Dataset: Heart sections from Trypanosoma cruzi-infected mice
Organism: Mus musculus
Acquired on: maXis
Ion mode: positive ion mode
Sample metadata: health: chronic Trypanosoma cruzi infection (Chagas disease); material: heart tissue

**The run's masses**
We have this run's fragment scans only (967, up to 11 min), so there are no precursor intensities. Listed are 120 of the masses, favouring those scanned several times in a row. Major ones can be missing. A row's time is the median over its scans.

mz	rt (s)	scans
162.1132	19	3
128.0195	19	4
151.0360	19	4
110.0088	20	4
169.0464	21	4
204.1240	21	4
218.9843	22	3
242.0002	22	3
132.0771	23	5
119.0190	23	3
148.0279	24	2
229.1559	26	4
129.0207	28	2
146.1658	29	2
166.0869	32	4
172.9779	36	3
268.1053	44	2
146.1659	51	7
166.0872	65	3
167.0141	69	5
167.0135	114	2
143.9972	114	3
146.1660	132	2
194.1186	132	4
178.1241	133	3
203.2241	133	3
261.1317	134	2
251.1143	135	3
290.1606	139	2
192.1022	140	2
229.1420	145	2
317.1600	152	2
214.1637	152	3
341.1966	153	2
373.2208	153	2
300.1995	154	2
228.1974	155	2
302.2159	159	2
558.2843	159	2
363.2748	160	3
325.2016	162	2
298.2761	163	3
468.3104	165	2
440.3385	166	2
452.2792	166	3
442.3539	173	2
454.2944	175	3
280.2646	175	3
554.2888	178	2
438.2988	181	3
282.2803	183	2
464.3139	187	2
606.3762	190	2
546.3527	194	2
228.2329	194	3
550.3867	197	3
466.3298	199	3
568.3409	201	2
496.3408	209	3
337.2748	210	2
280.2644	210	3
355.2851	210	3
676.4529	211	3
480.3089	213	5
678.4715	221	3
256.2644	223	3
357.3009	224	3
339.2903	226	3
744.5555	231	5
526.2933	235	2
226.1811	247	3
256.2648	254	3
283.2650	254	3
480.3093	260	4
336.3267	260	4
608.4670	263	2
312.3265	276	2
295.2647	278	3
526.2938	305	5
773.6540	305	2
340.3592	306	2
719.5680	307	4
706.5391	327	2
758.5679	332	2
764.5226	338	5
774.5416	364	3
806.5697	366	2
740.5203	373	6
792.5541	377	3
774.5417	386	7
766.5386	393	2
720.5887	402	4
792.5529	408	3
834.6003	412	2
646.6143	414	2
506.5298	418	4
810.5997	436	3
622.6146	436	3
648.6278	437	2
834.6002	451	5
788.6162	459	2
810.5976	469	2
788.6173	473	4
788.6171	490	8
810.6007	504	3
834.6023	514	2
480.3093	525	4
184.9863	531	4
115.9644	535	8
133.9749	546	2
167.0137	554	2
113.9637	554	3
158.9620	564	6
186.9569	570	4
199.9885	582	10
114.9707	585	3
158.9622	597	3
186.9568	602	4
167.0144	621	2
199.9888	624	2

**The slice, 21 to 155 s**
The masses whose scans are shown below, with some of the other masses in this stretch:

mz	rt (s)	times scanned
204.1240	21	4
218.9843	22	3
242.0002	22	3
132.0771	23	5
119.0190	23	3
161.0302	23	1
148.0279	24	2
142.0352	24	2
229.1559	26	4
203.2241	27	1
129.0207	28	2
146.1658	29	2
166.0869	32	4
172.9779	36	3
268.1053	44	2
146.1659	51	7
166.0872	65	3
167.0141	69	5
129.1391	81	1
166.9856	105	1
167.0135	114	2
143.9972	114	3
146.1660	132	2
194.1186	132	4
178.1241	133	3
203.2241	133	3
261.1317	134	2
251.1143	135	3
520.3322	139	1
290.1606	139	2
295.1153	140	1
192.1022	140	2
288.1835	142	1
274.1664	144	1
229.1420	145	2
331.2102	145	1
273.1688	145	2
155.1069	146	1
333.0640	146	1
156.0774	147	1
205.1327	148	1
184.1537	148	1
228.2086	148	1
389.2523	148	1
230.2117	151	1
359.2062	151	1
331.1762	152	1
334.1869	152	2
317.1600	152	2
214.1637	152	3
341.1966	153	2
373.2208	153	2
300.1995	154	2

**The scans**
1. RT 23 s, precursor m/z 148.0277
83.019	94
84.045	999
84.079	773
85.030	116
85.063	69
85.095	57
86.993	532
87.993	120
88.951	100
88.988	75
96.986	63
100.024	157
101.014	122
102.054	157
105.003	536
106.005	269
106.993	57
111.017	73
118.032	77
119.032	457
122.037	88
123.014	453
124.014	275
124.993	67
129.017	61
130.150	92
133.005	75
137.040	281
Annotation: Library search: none. No formula scored well. Mass differences fit CH4S to 100.024. Low-mass fragments fit 102.054 C4H8NO2+, 84.045 C4H6NO+.

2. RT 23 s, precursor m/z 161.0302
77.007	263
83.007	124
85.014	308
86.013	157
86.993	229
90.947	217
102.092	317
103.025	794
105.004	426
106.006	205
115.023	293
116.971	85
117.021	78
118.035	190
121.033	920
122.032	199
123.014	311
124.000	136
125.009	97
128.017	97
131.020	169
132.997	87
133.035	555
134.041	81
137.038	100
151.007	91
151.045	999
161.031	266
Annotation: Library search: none. No formula scored well. Mass differences fit CO to 133.035, CH2O to 131.020.

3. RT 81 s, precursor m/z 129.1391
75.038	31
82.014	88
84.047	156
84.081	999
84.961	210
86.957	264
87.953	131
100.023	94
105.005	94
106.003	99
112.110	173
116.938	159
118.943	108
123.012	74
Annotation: Ion C7H17N2+, likely [M+H]+ of C7H16N2; structure open.

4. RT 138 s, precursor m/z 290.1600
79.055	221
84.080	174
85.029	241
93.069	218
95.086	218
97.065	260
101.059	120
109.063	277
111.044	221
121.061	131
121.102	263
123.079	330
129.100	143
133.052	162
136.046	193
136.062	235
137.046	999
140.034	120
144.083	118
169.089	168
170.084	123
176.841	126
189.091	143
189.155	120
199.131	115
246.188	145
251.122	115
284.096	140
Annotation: Ion formula probably C13H24NO6+. This scan alone may not settle the call.
Peak assignments:
  199.131 = C11H19O3+
  189.091 = C12H13O2+
  140.034 = C6H6NO3+
  137.046 = C4H9O5+
  123.079 = C8H11O+
  121.102 = C9H13+
  111.044 = C6H7O2+
  101.059 = C5H9O2+
  97.065 = C6H9O+
  95.086 = C7H11+
  93.069 = C7H9+
  85.029 = C4H5O2+
  84.080 = C5H10N+
  79.055 = C6H7+

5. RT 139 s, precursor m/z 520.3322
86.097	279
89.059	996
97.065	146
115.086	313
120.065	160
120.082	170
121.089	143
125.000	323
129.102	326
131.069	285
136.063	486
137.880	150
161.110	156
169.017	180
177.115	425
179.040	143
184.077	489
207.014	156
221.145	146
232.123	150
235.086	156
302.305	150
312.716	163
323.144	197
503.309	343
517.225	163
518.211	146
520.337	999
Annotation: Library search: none. No formula scored well. Low-mass fragments fit 120.082 C8H10N+, 120.065 C4H10NO3+, 115.086 C5H11N2O+, 89.059 C4H9O2+, 86.097 C5H12N+.

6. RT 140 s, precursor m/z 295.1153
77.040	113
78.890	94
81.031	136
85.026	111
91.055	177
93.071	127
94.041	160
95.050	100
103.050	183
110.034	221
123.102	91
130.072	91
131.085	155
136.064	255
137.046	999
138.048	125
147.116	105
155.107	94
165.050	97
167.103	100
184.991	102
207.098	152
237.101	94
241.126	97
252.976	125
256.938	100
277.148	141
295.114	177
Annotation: Ion formula probably C13H20NaO6+. Another ion of the same compound would help confirm this.

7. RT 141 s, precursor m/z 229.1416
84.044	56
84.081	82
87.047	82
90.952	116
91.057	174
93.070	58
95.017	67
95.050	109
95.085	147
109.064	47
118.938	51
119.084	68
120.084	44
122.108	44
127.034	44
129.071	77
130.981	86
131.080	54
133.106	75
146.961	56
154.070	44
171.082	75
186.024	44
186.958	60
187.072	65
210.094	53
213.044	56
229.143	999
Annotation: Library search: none. No formula scored well. Low-mass fragments fit 95.085 C7H11+, 84.081 C5H10N+.

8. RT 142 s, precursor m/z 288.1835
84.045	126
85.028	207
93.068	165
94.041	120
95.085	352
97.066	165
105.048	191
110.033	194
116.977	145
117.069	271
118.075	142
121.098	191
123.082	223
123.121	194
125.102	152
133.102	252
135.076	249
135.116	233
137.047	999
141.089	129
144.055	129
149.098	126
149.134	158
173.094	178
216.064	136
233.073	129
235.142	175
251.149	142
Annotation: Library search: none. No formula scored well. Low-mass fragments fit 123.082 C8H11O+, 97.066 C6H9O+, 85.028 C4H5O2+, 84.045 C4H6NO+.

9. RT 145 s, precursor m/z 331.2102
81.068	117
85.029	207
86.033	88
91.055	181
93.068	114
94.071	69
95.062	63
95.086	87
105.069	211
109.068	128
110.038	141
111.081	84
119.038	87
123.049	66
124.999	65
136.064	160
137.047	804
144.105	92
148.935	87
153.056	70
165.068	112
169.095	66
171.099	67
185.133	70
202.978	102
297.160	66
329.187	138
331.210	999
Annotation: Ion formula probably C17H31O6+. This spectrum alone may not be enough to confirm it.

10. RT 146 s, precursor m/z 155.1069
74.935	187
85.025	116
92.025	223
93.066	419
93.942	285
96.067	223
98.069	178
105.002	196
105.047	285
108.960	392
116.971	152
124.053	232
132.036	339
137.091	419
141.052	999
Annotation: Ion formula C9H15O2+; adduct and structure open. This scan alone may not settle the call. Much of the strong signal is not assigned to this ion.

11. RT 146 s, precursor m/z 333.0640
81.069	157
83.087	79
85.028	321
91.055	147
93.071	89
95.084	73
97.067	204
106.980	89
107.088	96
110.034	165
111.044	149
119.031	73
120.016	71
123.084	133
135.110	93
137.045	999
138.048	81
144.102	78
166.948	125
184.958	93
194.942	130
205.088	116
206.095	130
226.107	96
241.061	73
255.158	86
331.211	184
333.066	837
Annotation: Tentatively Sulfadimethoxine, COc1cc(NS(=O)(=O)c2ccc(N)cc2)nc(OC)n1 or a related isomer (C12H14N4O4S, [M+Na]+). Another ion of the same compound would help confirm this.
Peak assignments:
  333.066 = C12H14N4NaO4S+ precursor
  137.045 = C5H5N4O+
  120.016 = C3H3N3NaO+
  111.044 = C6H7O2+
  106.980 = C2H3O3S+
  93.071 = C7H9+
  91.055 = C7H7+
  85.028 = C4H5O2+
  83.087 = C6H11+

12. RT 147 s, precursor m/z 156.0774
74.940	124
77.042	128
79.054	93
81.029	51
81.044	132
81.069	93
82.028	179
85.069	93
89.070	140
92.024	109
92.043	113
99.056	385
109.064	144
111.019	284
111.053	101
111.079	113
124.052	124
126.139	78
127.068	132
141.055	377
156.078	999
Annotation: Ion C6H10N3O2+, likely [M+H]+ of C6H9N3O2; structure open.

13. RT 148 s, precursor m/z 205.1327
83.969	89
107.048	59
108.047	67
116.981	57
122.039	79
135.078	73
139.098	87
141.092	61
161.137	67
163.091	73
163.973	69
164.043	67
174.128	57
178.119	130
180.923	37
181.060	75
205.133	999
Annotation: Ion formula probably C12H17N2O+. This scan alone may not settle the call.

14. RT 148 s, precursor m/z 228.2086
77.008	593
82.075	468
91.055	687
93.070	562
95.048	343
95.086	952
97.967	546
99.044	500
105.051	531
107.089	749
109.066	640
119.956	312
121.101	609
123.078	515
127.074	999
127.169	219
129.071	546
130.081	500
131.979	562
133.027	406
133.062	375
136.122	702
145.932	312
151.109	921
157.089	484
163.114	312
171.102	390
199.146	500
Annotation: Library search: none. No formula scored well. Low-mass fragments fit 95.086 C7H11+.

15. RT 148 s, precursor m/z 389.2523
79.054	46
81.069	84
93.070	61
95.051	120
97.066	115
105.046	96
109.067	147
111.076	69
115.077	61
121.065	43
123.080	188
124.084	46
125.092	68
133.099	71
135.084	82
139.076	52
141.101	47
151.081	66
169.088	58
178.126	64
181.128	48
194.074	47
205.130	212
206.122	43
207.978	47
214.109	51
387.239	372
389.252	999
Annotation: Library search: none. No formula scored well. Low-mass fragments fit 115.077 C6H11O2+, 97.066 C6H9O+, 93.070 C7H9+, 79.054 C6H7+.

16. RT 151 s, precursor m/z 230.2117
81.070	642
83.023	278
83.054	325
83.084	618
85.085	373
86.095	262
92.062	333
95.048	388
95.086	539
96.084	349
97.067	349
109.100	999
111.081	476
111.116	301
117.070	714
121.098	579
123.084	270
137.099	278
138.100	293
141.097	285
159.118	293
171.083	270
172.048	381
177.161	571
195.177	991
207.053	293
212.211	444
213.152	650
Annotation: Ion formula probably C13H28NO2+. Much of the strong signal is not assigned to this ion.

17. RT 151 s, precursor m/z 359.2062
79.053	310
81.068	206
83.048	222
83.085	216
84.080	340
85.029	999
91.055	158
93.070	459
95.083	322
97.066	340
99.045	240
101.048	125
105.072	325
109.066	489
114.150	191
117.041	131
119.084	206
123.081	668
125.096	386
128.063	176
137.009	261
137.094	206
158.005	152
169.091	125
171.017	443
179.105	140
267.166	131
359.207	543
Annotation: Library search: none. No formula scored well. Low-mass fragments fit 109.066 C7H9O+, 97.066 C6H9O+, 93.070 C7H9+, 91.055 C7H7+, 85.029 C4H5O2+, 84.080 C5H10N+, 83.085 C6H11+.

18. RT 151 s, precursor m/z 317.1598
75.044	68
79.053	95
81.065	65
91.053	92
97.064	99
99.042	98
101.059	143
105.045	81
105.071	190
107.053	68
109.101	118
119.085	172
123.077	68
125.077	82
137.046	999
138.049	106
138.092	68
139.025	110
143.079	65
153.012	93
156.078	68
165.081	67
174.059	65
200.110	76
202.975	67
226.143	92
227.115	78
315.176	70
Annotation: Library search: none. Tentative formulas, best first: C16H21N4O3+, score 0.18. Low-mass fragments fit 119.085 C9H11+, 75.044 C3H7O2+.

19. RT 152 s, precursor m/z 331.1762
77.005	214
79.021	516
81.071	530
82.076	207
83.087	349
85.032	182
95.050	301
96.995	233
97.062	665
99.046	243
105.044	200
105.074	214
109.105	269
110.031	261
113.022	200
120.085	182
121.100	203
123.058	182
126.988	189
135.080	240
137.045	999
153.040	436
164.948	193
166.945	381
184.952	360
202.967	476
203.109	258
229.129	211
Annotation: Ion formula probably C16H27O7+. Another ion of the same compound would help confirm this. Much of the strong signal is not assigned to this ion.

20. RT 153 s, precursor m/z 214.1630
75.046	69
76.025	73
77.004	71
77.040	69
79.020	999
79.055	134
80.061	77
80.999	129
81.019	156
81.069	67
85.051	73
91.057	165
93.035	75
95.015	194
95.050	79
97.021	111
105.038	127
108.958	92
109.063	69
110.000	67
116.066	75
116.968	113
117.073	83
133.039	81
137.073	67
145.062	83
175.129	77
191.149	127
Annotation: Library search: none. No formula scored well.

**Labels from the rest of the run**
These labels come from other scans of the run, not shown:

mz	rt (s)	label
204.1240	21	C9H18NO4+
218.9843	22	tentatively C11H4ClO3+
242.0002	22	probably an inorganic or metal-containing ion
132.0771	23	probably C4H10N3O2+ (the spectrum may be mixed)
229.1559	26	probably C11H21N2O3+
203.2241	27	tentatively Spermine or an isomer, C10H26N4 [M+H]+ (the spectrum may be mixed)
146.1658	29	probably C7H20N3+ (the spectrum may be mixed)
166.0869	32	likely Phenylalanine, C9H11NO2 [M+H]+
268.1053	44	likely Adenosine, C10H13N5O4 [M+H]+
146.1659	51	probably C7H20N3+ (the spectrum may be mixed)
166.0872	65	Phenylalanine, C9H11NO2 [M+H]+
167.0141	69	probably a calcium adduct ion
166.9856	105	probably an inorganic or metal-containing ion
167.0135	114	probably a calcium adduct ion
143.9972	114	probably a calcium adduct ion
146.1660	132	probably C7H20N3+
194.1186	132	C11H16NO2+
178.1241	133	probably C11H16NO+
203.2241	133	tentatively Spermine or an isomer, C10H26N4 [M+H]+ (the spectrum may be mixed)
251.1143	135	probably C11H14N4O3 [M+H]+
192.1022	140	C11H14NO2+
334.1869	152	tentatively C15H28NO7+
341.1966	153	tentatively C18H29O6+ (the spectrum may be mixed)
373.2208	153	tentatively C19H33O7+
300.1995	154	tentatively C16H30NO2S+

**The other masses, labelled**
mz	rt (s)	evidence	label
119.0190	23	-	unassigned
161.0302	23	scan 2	unassigned
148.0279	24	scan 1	unassigned
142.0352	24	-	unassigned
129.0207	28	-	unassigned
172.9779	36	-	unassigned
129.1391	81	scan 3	probably C7H16N2 [M+H]+
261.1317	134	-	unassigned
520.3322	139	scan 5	unassigned
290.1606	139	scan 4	tentatively C13H24NO6+
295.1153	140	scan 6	tentatively C13H20NaO6+
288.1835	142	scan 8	unassigned
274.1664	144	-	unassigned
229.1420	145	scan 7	unassigned
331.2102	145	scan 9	tentatively C17H31O6+
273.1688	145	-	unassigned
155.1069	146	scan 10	probably C9H15O2+ (the spectrum may be mixed)
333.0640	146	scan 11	tentatively Sulfadimethoxine or an isomer, C12H14N4O4S [M+Na]+, often an added standard
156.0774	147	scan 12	probably C6H9N3O2 [M+H]+
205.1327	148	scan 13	tentatively C12H17N2O+
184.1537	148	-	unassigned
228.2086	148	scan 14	unassigned
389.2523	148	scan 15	unassigned
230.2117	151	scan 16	tentatively C13H28NO2+ (the spectrum may be mixed)
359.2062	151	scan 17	unassigned
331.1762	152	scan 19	tentatively C16H27O7+ (the spectrum may be mixed)
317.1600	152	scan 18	unassigned
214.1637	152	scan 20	unassigned